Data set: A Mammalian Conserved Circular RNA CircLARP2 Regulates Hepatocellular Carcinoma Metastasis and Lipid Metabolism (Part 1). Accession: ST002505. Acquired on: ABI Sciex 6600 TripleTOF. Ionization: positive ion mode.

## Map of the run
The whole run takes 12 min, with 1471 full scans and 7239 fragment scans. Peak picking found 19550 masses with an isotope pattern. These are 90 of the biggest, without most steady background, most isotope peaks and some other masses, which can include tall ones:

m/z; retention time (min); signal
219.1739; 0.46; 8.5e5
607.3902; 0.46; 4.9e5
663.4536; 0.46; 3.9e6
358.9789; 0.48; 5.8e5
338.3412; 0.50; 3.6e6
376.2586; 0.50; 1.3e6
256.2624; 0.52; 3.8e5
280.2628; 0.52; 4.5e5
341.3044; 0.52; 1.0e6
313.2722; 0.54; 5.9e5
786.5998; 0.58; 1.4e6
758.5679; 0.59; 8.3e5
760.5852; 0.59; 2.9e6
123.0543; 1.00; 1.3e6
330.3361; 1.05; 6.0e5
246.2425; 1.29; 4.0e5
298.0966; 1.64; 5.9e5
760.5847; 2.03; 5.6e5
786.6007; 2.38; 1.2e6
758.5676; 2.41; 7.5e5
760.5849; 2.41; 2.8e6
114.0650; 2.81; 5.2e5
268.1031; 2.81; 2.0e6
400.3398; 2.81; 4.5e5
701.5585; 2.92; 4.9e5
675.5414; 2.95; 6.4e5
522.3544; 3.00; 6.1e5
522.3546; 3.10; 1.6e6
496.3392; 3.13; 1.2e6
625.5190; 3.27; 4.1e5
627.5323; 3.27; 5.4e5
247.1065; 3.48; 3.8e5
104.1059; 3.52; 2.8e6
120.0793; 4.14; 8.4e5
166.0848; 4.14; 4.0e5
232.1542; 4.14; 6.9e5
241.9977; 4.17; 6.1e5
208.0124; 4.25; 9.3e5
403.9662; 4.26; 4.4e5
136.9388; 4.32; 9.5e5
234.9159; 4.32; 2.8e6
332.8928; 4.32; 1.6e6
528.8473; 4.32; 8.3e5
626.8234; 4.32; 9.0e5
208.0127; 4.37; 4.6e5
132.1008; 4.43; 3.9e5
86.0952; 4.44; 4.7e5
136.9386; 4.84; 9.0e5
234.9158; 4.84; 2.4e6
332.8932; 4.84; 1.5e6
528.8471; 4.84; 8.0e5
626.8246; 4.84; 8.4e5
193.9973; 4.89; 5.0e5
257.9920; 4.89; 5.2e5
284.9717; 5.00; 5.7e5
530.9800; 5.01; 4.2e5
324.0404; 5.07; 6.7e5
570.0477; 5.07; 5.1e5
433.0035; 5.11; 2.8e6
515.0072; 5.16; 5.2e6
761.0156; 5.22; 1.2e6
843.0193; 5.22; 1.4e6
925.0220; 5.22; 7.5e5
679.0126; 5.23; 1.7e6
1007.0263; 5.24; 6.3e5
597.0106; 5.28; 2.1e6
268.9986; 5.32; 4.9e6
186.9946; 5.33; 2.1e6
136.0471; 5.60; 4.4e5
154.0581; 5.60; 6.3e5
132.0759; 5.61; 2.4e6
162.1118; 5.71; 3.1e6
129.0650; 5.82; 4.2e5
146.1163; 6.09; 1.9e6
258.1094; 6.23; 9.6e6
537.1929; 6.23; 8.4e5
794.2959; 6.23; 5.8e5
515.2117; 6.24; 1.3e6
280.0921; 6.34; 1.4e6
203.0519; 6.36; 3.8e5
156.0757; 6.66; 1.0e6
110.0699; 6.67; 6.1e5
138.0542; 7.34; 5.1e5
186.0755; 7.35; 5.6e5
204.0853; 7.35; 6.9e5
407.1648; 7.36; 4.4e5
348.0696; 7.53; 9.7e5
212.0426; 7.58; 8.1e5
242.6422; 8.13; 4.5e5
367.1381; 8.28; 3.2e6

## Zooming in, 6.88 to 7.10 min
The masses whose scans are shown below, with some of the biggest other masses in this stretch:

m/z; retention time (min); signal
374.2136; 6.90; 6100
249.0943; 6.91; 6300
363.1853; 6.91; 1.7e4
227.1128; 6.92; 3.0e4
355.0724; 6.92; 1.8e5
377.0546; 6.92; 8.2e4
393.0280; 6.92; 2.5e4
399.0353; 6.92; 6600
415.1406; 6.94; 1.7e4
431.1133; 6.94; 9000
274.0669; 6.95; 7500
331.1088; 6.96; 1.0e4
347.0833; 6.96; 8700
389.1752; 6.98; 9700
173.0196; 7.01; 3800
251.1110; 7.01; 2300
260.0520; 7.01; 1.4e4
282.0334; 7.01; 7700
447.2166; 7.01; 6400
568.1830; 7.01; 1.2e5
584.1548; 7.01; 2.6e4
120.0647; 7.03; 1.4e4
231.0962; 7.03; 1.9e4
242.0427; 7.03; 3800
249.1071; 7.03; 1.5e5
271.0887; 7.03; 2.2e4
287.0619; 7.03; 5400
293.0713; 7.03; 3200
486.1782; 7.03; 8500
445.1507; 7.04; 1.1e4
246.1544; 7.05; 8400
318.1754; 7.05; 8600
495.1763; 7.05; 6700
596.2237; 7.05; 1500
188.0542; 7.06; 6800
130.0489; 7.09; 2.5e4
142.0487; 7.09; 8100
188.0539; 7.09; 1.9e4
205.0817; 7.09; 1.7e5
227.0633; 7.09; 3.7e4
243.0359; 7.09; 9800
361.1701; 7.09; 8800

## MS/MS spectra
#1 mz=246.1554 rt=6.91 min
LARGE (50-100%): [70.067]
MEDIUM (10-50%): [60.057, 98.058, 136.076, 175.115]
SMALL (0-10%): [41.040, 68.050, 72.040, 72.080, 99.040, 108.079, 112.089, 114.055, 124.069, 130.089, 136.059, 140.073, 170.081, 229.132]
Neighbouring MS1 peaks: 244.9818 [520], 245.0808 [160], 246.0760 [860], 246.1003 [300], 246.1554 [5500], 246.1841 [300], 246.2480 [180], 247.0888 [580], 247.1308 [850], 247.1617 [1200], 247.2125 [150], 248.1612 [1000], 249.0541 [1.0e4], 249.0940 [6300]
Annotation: Tentative composition C9H20N5O3+. This spectrum alone may not be enough to confirm it. Some main peaks are unassigned, so the spectrum may be mixed.

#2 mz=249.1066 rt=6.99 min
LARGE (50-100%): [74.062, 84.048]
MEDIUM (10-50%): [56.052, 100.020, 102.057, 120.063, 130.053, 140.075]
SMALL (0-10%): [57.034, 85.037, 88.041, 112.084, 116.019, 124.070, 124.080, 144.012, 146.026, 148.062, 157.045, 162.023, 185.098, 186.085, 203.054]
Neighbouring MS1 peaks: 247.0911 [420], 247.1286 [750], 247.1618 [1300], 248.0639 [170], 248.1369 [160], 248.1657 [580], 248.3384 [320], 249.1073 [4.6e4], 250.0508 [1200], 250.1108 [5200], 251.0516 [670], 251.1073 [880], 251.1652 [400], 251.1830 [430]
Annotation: Composition C9H17N2O6+; not identified further. A better scan would help confirm this. Some main peaks are unassigned, so the spectrum may be mixed.

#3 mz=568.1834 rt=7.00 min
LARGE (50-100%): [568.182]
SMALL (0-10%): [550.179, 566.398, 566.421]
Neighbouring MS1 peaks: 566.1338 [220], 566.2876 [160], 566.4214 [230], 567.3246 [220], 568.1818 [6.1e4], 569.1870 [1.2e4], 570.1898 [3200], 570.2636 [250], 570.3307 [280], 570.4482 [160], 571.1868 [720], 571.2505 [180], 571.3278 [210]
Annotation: Tentative composition C20H35NNaO16+. This ion alone may not settle the call.

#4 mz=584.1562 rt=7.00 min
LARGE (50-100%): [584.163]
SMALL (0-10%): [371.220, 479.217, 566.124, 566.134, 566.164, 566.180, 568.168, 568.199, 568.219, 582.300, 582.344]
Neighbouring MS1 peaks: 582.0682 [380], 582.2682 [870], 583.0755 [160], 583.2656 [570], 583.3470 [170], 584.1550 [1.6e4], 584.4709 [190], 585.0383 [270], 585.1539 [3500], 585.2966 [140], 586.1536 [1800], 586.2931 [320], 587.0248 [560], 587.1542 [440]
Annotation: Tentative composition C20H35KNO16+. This ion alone may not settle the call.

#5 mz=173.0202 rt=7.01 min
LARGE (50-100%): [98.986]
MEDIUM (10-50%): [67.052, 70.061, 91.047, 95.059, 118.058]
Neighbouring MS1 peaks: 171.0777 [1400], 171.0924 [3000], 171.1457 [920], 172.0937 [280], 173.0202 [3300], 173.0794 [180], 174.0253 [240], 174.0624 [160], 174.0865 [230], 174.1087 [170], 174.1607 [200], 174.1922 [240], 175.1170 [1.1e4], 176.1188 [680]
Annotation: Tentative composition C3H10O6P+. Some main peaks are unassigned, so the spectrum may be mixed.

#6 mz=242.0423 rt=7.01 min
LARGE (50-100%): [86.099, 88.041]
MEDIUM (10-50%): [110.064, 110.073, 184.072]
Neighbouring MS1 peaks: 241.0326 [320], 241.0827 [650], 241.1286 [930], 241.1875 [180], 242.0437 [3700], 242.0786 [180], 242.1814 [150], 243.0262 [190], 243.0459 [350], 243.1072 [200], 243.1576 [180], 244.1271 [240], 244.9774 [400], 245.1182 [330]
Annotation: Composition C6H13NO7P+; not identified further. This ion alone may not settle the call. Some main peaks are unassigned, so the spectrum may be mixed.

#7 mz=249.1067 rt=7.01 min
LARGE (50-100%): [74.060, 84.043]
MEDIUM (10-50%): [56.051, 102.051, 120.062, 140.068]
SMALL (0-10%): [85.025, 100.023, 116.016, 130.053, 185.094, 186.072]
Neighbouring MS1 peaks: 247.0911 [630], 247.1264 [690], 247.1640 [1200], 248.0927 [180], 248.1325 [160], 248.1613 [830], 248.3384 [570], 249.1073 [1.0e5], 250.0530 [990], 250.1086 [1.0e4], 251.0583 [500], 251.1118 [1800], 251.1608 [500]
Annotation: Likely formula C9H16N2O6 ([M+H]+, ion C9H17N2O6+). Class: Carboxylic acids and derivatives. A better scan would help confirm this.
Candidates for C9H16N2O6 [M+H]+, with the chance of each: gamma-glutamylthreonine, CC(O)C(NC(=O)CCC(N)C(=O)O)C(=O)O: 0.24; none of these: 0.76

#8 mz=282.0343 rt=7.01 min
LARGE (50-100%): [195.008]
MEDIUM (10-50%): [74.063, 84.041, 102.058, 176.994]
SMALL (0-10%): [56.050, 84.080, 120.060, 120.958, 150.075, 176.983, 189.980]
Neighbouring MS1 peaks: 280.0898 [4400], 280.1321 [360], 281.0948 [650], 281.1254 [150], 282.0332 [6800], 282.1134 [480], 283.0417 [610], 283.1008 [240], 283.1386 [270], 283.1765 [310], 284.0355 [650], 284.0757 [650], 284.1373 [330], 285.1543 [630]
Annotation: Tentative composition C6H14NNaO8P+. Some main peaks are unassigned, so the spectrum may be mixed.

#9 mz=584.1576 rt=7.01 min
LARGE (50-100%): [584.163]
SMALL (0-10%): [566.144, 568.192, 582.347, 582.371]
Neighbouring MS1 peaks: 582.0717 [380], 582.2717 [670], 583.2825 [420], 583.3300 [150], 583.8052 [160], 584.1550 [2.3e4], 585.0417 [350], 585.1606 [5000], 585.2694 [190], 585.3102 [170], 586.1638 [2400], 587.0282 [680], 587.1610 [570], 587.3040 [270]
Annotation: Tentative composition C20H35KNO16+. This ion alone may not settle the call.

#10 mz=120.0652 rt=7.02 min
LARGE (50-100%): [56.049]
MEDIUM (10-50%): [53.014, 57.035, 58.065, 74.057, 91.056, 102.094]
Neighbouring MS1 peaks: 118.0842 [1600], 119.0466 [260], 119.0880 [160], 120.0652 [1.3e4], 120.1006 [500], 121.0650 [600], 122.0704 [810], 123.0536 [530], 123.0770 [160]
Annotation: Likely formula C4H9NO3 ([M+H]+, ion C4H10NO3+). Class: Carboxylic acids and derivatives.
Candidates for C4H9NO3 [M+H]+, with the chance of each: threonine, CC(O)C(N)C(=O)O: 0.30; N-(1,1-dihydroxypropan-2-yl)formamide, CC(NC=O)C(O)O: 0.04; N-(1,2-dihydroxypropyl)formamide, CC(O)C(O)NC=O: 0.03; none of these: 0.63

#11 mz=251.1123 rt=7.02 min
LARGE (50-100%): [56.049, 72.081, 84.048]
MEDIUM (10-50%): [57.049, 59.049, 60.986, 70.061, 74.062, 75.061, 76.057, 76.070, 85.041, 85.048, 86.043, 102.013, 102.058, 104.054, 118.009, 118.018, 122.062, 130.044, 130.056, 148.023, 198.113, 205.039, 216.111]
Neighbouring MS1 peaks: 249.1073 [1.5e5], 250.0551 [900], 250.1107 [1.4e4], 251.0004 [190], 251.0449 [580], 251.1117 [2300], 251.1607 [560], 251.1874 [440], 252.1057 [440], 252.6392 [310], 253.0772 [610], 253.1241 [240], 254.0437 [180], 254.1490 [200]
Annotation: Small ions: 85.041 C3H5N2O+, 72.081 C4H10N+, 59.049 C3H7O+, 56.049 C3H6N+. The spectrum may be mixed.

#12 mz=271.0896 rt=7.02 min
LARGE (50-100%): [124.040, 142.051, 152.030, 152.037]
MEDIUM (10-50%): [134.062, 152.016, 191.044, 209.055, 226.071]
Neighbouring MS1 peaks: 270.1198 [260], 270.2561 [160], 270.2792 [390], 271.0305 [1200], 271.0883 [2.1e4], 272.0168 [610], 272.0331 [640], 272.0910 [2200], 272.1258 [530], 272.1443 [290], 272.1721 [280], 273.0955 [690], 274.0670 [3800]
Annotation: Elutes with scan 7, and the two masses fit one molecule, C9H16N2O6, as [M+H]+ there and [M+Na]+ here. The ion is then C9H16N2NaO6+.

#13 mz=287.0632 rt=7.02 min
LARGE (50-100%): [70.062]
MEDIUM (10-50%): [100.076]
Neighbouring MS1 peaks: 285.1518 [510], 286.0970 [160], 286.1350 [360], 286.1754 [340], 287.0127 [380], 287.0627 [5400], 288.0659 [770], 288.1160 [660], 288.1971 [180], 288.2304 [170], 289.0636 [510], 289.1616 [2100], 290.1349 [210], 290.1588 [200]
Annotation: Comes out with scan 7, and together they fit one molecule, C9H16N2O6, as [M+H]+ there and [M+K]+ here. So this ion is probably C9H16KN2O6+.

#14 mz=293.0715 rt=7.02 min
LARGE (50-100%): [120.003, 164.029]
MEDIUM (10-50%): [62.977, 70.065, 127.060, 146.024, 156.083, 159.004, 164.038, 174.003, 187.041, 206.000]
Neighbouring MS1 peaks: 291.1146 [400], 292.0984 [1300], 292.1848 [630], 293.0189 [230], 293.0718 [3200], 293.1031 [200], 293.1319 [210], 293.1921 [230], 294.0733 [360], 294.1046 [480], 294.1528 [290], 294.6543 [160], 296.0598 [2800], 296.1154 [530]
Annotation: Comes out with scan 7, and the two masses fit one molecule, C9H16N2O6, as [M+H]+ there and [M+2Na-H]+ here. Without that clue: Neutral losses: C5H7NO3 to 164.029. Small ions: 70.065 C4H8N+. Often a marker: 70.065 (proline immonium); isomers are possible.

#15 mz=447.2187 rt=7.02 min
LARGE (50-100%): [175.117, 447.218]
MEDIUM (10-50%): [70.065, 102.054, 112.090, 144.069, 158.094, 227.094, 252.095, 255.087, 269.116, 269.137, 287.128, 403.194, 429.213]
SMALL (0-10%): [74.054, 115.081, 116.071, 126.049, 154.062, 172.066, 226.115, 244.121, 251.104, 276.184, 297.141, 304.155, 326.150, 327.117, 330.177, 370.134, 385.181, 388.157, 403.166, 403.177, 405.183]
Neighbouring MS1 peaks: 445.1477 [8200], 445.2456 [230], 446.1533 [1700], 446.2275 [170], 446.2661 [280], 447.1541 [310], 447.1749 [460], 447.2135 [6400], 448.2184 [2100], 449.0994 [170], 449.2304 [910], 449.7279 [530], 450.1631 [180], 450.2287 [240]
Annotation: Small ions: 116.071 C5H10NO2+, 102.054 C4H8NO2+, 70.065 C4H8N+. Often a marker: 70.065 (proline immonium); isomers are possible.

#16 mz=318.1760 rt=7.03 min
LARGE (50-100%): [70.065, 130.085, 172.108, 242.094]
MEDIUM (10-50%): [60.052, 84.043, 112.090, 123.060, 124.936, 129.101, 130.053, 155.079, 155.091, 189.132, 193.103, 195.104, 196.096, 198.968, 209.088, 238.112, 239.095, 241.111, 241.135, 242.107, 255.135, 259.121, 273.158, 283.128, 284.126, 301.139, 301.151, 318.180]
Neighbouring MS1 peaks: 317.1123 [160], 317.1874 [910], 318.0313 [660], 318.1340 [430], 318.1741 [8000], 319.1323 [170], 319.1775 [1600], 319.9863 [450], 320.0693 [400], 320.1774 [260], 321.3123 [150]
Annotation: Fragment formulas: 196.096 C10H14NO3+, 172.108 C7H14N3O2+, 70.065 C4H8N+. Tentative composition C12H24N5O5+.

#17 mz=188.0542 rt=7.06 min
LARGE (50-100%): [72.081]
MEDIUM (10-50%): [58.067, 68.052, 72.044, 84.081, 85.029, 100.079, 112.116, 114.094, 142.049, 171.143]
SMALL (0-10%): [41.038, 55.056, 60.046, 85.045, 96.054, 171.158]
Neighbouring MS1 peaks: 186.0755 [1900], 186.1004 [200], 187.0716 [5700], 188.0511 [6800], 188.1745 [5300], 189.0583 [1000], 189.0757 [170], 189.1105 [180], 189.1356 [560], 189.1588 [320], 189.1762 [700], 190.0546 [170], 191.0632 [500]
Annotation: Composition C7H10NO5+; not identified further.

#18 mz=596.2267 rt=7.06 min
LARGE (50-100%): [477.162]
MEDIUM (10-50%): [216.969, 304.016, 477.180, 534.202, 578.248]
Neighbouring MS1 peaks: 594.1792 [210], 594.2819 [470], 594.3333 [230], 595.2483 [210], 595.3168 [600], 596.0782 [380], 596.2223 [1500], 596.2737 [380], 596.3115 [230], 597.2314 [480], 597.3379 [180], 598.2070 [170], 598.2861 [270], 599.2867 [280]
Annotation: Ranked ion formulas (unconfirmed): C23H38N3O15+ 0.10. The spectrum may be mixed.

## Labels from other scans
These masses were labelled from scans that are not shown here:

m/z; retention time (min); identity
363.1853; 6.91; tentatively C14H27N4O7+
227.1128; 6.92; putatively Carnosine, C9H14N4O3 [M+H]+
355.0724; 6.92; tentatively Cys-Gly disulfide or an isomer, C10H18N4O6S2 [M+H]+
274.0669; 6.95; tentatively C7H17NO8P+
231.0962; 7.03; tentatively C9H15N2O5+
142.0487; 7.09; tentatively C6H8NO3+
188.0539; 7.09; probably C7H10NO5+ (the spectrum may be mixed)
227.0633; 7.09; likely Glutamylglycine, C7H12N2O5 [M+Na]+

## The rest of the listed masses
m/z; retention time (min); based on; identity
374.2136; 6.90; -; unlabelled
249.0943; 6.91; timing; probably [M+Na]+ of the molecule that gives 227.1128 (putatively Carnosine)
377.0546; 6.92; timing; probably [M+Na]+ of the molecule that gives 355.0724 (tentatively Cys-Gly disulfide or an isomer)
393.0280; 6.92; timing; probably [M+K]+ of the molecule that gives 355.0724 (tentatively Cys-Gly disulfide or an isomer)
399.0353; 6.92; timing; probably [M+2Na-H]+ of the molecule that gives 355.0724 (tentatively Cys-Gly disulfide or an isomer)
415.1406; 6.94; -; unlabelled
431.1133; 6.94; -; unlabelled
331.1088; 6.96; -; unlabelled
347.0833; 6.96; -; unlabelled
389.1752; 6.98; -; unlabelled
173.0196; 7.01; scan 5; tentatively C3H10O6P+ (the spectrum may be mixed)
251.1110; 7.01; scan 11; unlabelled
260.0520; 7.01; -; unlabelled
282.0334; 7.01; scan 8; tentatively C6H14NNaO8P+ (the spectrum may be mixed)
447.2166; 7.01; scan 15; unlabelled
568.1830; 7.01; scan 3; tentatively C20H35NNaO16+
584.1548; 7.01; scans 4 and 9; tentatively C20H35KNO16+
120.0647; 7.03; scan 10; probably C4H9NO3 [M+H]+
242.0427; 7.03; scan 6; probably C6H13NO7P+ (the spectrum may be mixed)
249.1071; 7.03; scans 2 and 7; probably C9H16N2O6 [M+H]+
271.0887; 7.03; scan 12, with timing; probably [M+Na]+ of the molecule that gives 249.1071 (C9H16N2O6)
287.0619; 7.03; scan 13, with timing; probably [M+K]+ of the molecule that gives 249.1071 (C9H16N2O6)
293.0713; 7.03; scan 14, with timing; probably [M+2Na-H]+ of the molecule that gives 249.1071 (C9H16N2O6)
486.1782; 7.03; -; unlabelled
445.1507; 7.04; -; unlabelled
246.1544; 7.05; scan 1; tentatively C9H20N5O3+ (the spectrum may be mixed)
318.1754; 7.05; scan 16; tentatively C12H24N5O5+
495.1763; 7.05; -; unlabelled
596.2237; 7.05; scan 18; unlabelled
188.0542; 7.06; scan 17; C7H10NO5+
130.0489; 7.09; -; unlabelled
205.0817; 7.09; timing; probably [M+H]+ of the molecule that gives 227.0633 (likely Glutamylglycine)
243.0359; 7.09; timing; probably [M+K]+ of the molecule that gives 227.0633 (likely Glutamylglycine)
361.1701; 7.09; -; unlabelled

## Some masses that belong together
- At 6.92 min, 2 masses probably come from one molecule, putatively Carnosine (C9H14N4O3): 227.1128 [M+H]+ and 249.0943 [M+Na]+.
- At 6.92 min, 4 masses probably come from one molecule, tentatively Cys-Gly disulfide or an isomer (C10H18N4O6S2): 355.0724 [M+H]+, 377.0546 [M+Na]+, 393.0280 [M+K]+ and 399.0353 [M+2Na-H]+.
- At 7.03 min, 4 masses probably come from one molecule, C9H16N2O6: 249.1071 [M+H]+, 271.0887 [M+Na]+, 287.0619 [M+K]+ and 293.0713 [M+2Na-H]+.
- At 7.09 min, 3 masses probably come from one molecule, likely Glutamylglycine (C7H12N2O5): 227.0633 [M+Na]+, 205.0817 [M+H]+ and 243.0359 [M+K]+.